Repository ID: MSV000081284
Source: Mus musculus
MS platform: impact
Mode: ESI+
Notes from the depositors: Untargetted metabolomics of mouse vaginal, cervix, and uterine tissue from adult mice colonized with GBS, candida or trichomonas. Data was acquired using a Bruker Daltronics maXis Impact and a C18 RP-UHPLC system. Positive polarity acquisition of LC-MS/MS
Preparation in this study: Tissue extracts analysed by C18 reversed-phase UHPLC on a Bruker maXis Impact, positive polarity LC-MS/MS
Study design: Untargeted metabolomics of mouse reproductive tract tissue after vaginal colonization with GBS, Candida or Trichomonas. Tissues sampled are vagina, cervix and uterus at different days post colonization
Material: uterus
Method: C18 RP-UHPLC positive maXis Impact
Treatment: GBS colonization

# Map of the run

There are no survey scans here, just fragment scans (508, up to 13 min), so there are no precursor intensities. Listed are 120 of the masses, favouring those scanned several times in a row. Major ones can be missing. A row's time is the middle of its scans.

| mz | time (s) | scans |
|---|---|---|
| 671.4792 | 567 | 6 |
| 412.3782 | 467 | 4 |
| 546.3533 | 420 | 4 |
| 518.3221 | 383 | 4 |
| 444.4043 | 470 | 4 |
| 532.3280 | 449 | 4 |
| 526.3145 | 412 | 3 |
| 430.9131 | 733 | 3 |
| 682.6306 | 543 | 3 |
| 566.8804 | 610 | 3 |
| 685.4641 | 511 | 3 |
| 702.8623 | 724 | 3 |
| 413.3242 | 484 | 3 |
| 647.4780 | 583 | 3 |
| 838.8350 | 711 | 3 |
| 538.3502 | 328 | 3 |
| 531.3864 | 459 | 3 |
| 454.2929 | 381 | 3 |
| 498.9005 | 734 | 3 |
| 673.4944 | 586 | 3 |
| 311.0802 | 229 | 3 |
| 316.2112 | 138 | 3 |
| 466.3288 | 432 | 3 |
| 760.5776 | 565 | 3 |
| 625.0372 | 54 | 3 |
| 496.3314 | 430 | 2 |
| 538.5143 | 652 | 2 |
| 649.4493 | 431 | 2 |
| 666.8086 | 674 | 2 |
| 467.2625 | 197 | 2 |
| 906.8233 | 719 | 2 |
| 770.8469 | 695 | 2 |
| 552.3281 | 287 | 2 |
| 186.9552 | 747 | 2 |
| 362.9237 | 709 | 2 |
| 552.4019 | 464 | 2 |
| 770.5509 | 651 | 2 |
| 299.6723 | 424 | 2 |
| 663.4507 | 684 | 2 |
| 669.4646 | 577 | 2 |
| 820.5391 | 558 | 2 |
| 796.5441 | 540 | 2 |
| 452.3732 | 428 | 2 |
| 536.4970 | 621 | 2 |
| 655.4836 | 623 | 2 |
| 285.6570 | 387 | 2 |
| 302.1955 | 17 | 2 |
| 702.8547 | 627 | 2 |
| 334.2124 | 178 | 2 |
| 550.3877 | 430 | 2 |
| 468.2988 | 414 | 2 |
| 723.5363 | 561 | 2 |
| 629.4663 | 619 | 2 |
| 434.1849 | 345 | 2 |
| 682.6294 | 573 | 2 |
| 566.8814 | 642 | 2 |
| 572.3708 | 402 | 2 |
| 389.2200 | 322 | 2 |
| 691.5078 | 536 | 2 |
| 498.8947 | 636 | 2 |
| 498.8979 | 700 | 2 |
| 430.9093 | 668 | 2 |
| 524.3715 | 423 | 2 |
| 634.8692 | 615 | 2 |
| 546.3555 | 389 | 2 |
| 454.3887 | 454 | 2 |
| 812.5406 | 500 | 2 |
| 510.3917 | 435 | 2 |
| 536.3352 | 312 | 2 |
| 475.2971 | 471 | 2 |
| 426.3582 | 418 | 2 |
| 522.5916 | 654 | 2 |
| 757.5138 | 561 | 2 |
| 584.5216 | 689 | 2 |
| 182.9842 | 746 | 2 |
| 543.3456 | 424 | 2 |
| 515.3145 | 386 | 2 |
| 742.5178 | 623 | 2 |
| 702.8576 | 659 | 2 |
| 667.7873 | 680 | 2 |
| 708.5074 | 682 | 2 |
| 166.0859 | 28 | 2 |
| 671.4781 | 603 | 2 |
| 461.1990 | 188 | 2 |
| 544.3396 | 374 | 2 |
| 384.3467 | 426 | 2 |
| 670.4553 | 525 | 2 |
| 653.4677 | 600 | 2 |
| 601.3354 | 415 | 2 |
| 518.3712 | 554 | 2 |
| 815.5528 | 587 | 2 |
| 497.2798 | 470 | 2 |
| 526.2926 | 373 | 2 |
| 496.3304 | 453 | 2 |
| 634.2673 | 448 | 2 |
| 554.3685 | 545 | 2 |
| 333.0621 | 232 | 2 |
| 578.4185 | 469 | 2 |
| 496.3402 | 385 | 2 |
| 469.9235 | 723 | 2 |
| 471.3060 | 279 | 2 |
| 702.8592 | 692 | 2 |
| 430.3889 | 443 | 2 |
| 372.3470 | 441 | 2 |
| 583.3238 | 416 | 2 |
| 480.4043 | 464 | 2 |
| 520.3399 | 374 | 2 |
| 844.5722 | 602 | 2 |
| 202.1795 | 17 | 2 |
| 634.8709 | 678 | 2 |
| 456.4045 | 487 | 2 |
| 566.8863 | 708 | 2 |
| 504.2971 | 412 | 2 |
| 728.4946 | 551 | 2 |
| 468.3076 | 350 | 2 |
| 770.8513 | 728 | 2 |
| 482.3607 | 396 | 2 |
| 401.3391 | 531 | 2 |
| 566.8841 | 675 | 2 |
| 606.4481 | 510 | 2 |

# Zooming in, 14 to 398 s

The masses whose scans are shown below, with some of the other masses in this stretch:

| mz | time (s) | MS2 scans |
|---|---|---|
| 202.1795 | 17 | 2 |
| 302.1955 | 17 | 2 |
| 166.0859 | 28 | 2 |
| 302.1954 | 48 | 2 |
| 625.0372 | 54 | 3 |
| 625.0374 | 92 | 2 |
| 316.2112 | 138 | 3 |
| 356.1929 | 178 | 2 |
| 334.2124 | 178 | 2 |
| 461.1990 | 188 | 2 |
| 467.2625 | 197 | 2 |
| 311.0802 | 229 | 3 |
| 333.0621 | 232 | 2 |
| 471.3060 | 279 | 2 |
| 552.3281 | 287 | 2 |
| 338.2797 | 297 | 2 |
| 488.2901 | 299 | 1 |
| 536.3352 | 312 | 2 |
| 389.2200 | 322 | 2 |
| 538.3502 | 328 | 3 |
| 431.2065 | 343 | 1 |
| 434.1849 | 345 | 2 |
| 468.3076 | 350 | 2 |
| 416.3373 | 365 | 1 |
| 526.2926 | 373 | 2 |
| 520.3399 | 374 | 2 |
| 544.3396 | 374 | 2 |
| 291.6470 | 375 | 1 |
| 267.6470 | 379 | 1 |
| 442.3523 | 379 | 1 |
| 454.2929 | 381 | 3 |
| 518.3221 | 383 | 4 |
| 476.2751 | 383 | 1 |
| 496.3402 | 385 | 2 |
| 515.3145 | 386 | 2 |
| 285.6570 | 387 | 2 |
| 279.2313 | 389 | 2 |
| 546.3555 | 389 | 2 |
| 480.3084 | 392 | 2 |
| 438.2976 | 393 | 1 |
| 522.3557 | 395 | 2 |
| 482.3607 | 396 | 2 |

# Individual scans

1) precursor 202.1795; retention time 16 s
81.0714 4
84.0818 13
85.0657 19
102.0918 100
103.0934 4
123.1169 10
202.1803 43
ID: Putatively 4-Hydroxy-1-(2-hydroxyethyl)-2,2,6,6-tetramethylpiperidine (C11H23NO2, [M+H]+): C1(C)(C)CC(O)CC(C)(C)N1CCO Isomers are not excluded.
Assigned peaks: 85.0657 = C5H9O+ (loss of C6H15NO) | 102.0918 = C5H12NO+ (loss of C6H12O) | 123.1169 = C9H15+ | 202.1803 = C11H24NO2+ (precursor)

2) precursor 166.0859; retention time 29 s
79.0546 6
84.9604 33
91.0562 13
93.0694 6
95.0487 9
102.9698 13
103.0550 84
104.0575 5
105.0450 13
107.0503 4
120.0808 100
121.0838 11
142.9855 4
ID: Best structure, with high confidence: Phenylalanine, NC(Cc1ccccc1)C(=O)O (C9H11NO2, [M+H]+). (p = 0.91). Class: Carboxylic acids and derivatives.
Assigned peaks: 79.0546 = C6H7+ (piece *c1ccccc1) | 93.0694 = C7H9+ (piece *Cc1ccccc1) | 95.0487 = C6H7O+ (loss of C3H5NO) | 103.0550 = C8H7+ (loss of CH5NO2) | 120.0808 = C8H10N+ phenylalanine immonium
Possible structures for C9H11NO2 [M+H]+ (probability): Phenylalanine, NC(Cc1ccccc1)C(=O)O (0.91) | not listed (0.09)

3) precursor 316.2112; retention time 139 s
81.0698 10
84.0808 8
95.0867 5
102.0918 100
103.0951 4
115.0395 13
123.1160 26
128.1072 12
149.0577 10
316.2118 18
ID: C16H30NO5+; most likely C16H29NO5 as [M+H]+. No structure assigned. (p = 0.90). Class: Fatty Acyls.
Assigned peaks: 81.0698 = C6H9+ | 84.0808 = C5H10N+ | 102.0918 = C5H12NO+ | 115.0395 = C5H7O3+ | 123.1160 = C9H15+ (loss of C7H15NO5) | 128.1072 = C7H14NO+ (loss of C9H16O4) | 316.2118 = C16H30NO5+ (precursor)
Possible structures for C16H29NO5 [M+H]+ (probability): COC(=O)CCC(=O)OCCN1C(C)(C)CC(O)CC1(C)C (0.11) | CC1(C)CC(OC(=O)CCCC(=O)O)CC(C)(C)N1CCO (in silico) (0.03) | COC(=O)CCC(=O)OC1CC(C)(C)N(CCO)C(C)(C)C1 (in silico) (0.03) | not listed (0.83)

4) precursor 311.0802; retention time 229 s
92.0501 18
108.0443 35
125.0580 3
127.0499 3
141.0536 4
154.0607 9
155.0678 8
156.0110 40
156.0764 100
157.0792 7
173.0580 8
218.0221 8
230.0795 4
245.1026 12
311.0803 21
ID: Ion formula C12H15N4O4S+; adduct and structure open. (p = 1.00). Class: Benzene and substituted derivatives.
Assigned peaks: 92.0501 = C6H6N+ | 108.0443 = C6H6NO+ | 141.0536 = C7H9O3+ (loss of C5H6N4OS) | 154.0607 = C6H8N3O2+ (loss of C6H7NO2S) | 156.0110 = C6H6NO2S+ (loss of C6H9N3O2) | 156.0764 = C6H10N3O2+ (loss of C6H5NO2S) | 218.0221 = C6H8N3O4S+ (loss of C6H7N) | 245.1026 = C12H13N4O2+ (loss of H2O2S) | 311.0803 = C12H15N4O4S+ (precursor)

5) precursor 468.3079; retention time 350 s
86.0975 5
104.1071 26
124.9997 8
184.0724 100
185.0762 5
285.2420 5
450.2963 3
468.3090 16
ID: Lipid: LPC 14:0 (C22H46NO7P, [M+H]+). Branching and the place of the chain on the backbone are not determined.
Assigned peaks: 104.1071 = C5H14NO+ | 124.9997 = C2H6O4P+ | 285.2420 = C17H33O3+ (loss of C5H14NO4P) | 468.3090 = C22H47NO7P+ (precursor)

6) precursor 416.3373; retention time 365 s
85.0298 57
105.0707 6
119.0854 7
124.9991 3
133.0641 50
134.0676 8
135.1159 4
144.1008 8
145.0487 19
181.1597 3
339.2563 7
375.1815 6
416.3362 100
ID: [M+H]+ of CAR 16:0;O, C23H45NO5 (rule-based lipid annotation). Only the carbons, unsaturation and extra oxygens of the chain are known.
Assigned peaks: 105.0707 = C8H9+ | 119.0854 = C9H11+ | 133.0641 = C9H9O+ | 135.1159 = C10H15+ | 145.0487 = C6H9O4+ | 181.1597 = C12H21O+ | 416.3362 = C23H46NO5+ (precursor)

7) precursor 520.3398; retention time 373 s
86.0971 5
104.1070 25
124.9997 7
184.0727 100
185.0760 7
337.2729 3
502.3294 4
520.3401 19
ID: Lipid: LPC 18:2 (C26H50NO7P, [M+H]+). The chain is known only by its carbons and double bonds.
Assigned peaks: 86.0971 = C5H12N+ | 104.1070 = C5H14NO+ | 124.9997 = C2H6O4P+ | 502.3294 = C26H49NO6P+ (loss of H2O) | 520.3401 = C26H51NO7P+ (precursor)

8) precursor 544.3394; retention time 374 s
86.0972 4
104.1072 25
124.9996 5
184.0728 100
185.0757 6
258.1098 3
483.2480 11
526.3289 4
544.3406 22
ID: [M+H]+ of LPC 20:4, C28H50NO7P (rule-based lipid annotation).
Assigned peaks: 86.0972 = C5H12N+ | 104.1072 = C5H14NO+ | 124.9996 = C2H6O4P+ | 526.3289 = C28H49NO6P+ (loss of H2O) | 544.3406 = C28H51NO7P+ (precursor)

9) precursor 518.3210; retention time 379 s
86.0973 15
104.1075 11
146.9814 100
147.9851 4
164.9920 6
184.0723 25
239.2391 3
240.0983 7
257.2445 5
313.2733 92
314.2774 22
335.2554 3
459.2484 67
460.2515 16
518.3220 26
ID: Level 3: C24H50NO7P | [M+Na]+ | LPC 16:0 or isomer. Branching and the place of the chain on the backbone are not determined. Belongs to lysophosphatidylcholine.
Assigned peaks: 86.0973 = C5H12N+ | 104.1075 = C5H14NO+ | 146.9814 = C2H5NaO4P+ | 313.2733 = C19H37O3+ | 459.2484 = C21H41NaO7P+ (loss of C3H9N) | 518.3220 = C24H50NNaO7P+ (precursor)

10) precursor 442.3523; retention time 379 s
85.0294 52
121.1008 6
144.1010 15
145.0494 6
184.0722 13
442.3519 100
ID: Lipid: CAR 18:1;O (C25H47NO5, [M+H]+).
Assigned peaks: 121.1008 = C9H13+ | 144.1010 = C7H14NO2+ | 145.0494 = C6H9O4+ | 442.3519 = C25H48NO5+ (precursor)

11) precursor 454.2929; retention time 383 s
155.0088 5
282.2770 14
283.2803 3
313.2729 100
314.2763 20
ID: Fragments are those of a lysophosphatidylethanolamine. Mass fits LPE 16:0, C21H44NO7P, as [M+H]+. The spectrum gives chain length, not branching or attachment site.
Assigned peaks: 313.2729 = C19H37O3+ (loss of C2H8NO4P)

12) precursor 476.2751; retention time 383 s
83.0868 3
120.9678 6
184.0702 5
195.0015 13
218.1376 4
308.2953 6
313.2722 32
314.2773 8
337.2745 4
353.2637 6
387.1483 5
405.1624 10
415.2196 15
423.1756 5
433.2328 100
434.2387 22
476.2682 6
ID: Elutes with scan 11, and together they fit one molecule, C21H44NO7P, as [M+H]+ there and [M+Na]+ here. Tentative: LPE 16:0 (C21H44NO7P, [M+Na]+). Class: lysophosphatidylethanolamine.
Assigned peaks: 120.9678 = C2H2O4P+ | 313.2722 = C19H37O3+ (loss of C2H7NNaO4P) | 415.2196 = C19H37NaO6P+ (loss of C2H7NO) | 433.2328 = C19H39NaO7P+ (loss of C2H5N)

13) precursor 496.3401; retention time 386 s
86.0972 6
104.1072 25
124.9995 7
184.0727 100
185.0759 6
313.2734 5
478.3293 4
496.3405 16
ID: Elutes with scan 9, and together they fit one molecule, C24H50NO7P, as [M+Na]+ there and [M+H]+ here. Lipid: LPC 16:0 (C24H50NO7P, [M+H]+).
Assigned peaks: 86.0972 = C5H12N+ | 104.1072 = C5H14NO+ | 124.9995 = C2H6O4P+ | 313.2734 = C19H37O3+ (loss of C5H14NO4P) | 496.3405 = C24H51NO7P+ (precursor)

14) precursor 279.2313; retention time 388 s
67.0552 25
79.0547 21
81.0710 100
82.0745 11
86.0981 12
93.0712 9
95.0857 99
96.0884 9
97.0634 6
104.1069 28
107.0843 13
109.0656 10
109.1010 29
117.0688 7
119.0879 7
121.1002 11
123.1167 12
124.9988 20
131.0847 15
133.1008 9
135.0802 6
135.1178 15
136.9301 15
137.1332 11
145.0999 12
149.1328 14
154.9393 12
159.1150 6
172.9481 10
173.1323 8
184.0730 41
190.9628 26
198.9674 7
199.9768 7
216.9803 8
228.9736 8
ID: Low-mass fragments fit 149.1328 C11H17+, 137.1332 C10H17+, 133.1008 C10H13+, 123.1167 C9H15+, 121.1002 C9H13+, 109.1010 C8H13+, 109.0656 C7H9O+, 95.0857 C7H11+, 79.0547 C6H7+, 67.0552 C5H7+. No confident formula. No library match.

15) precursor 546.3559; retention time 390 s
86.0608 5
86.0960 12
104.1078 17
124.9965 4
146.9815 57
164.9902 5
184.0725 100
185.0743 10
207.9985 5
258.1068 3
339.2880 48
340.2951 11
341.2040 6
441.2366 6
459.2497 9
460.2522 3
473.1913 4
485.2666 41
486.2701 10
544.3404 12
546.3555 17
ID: C28H53NO7P+; most likely C28H52NO7P as [M+H]+. No structure assigned. (p = 0.95). Class: Glycerophospholipids.
Assigned peaks: 86.0608 = C4H8NO+ | 86.0960 = C5H12N+ | 104.1078 = C5H14NO+ | 339.2880 = C21H39O3+ | 459.2497 = C23H40O7P+ (loss of C5H13N) | 546.3555 = C28H53NO7P+ (precursor)

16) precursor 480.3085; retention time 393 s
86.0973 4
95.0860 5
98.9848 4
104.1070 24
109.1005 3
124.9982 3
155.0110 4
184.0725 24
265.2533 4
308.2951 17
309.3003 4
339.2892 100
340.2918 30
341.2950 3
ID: Ion formula C23H47NO7P+; adduct and structure open. (p = 1.00). Class: Glycerophospholipids.
Assigned peaks: 95.0860 = C7H11+ | 104.1070 = C5H14NO+ | 155.0110 = C3H8O5P+ | 308.2951 = C20H38NO+ (loss of C3H9O6P) | 339.2892 = C21H39O3+ (loss of C2H8NO4P)

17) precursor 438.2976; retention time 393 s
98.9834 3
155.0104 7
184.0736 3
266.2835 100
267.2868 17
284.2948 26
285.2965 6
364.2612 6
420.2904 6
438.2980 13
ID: [M+H]+ of LPE O-16:1, C21H44NO6P; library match, given at the level the spectrum supports. Compound class: ether lysophosphatidylethanolamine.
Assigned peaks: 98.9834 = H4O4P+ | 155.0104 = C3H8O5P+ | 266.2835 = C18H36N+ (loss of C3H9O6P) | 284.2948 = C18H38NO+ (loss of C3H7O5P) | 364.2612 = C18H39NO4P+ (loss of C3H6O2) | 438.2980 = C21H45NO6P+ (precursor)

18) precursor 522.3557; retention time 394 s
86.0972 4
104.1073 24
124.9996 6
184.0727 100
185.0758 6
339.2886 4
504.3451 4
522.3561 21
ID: LPC 18:1, C26H52NO7P, [M+H]+; lysophosphatidylcholine by its class-specific fragments.
Assigned peaks: 86.0972 = C5H12N+ | 104.1073 = C5H14NO+ | 124.9996 = C2H6O4P+ | 339.2886 = C21H39O3+ (loss of C5H14NO4P) | 504.3451 = C26H51NO6P+ (loss of H2O) | 522.3561 = C26H53NO7P+ (precursor)

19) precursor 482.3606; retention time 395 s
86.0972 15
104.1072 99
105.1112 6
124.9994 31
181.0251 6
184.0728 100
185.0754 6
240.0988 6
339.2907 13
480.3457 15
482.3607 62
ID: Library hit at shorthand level: LPC O-16:0 | C24H52NO6P | [M+H]+. (ether lysophosphatidylcholine).
Assigned peaks: 86.0972 = C5H12N+ | 104.1072 = C5H14NO+ | 124.9994 = C2H6O4P+ | 482.3607 = C24H53NO6P+ (precursor)

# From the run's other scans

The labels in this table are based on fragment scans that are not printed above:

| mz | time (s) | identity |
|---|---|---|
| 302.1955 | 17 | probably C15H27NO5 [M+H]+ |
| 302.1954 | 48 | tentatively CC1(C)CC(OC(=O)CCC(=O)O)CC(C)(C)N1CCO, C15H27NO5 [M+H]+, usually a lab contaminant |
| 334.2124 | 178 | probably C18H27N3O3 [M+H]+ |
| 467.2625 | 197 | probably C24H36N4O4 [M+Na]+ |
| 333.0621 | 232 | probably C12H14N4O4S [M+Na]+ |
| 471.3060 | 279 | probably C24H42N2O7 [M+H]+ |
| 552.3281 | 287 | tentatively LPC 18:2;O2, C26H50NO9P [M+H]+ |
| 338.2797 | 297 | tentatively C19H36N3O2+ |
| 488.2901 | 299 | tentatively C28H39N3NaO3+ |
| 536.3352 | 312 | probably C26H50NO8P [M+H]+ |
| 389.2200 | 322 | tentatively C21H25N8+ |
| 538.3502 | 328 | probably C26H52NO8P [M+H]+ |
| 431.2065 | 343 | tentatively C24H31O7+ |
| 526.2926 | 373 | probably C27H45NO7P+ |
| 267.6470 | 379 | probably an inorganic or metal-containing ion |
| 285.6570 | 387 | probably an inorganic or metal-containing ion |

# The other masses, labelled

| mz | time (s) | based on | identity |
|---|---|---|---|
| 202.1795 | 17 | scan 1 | putatively 4-Hydroxy-1-(2-hydroxyethyl)-2,2,6,6-tetramethylpiperidine, C11H23NO2 [M+H]+, usually a lab contaminant |
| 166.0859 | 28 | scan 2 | Phenylalanine, C9H11NO2 [M+H]+ |
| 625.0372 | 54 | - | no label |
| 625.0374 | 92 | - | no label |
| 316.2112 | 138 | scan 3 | probably C16H29NO5 [M+H]+ |
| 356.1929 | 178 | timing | probably [M+Na]+ of the molecule that gives 334.2124 (C18H27N3O3) |
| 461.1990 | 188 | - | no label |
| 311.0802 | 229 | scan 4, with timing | probably [M+H]+ of the molecule that gives 333.0621 (C12H14N4O4S) |
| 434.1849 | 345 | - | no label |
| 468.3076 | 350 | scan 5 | LPC 14:0, C22H46NO7P [M+H]+ |
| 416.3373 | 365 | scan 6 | CAR 16:0;O, C23H45NO5 [M+H]+ |
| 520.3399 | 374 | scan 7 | LPC 18:2, C26H50NO7P [M+H]+ |
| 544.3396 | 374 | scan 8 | LPC 20:4, C28H50NO7P [M+H]+ |
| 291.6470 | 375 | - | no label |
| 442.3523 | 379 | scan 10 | CAR 18:1;O, C25H47NO5 [M+H]+ |
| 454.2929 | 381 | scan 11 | LPE 16:0, C21H44NO7P [M+H]+ |
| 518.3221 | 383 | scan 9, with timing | probably [M+Na]+ of the molecule that gives 496.3402 (LPC 16:0) |
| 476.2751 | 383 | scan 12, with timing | probably [M+Na]+ of the molecule that gives 454.2929 (LPE 16:0) |
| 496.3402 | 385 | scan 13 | LPC 16:0, C24H50NO7P [M+H]+ |
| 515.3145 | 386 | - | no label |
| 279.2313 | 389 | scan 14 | no label |
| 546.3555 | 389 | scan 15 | probably C28H52NO7P [M+H]+ |
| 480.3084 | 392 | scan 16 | C23H47NO7P+ |
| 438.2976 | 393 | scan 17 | putatively LPE O-16:1, C21H44NO6P [M+H]+ |
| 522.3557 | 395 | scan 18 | LPC 18:1, C26H52NO7P [M+H]+ |
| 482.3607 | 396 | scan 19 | putatively LPC O-16:0, C24H52NO6P [M+H]+ |

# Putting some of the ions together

- At 178 s, 2 masses probably come from one molecule, C18H27N3O3: 334.2124 [M+H]+ and 356.1929 [M+Na]+.
- At 232 s, 2 masses probably come from one molecule, C12H14N4O4S: 333.0621 [M+Na]+ and 311.0802 [M+H]+.
- At 381 s, 2 masses probably come from one molecule, LPE 16:0 (C21H44NO7P): 454.2929 [M+H]+ and 476.2751 [M+Na]+.
- At 385 s, 2 masses probably come from one molecule, LPC 16:0 (C24H50NO7P): 496.3402 [M+H]+ and 518.3221 [M+Na]+.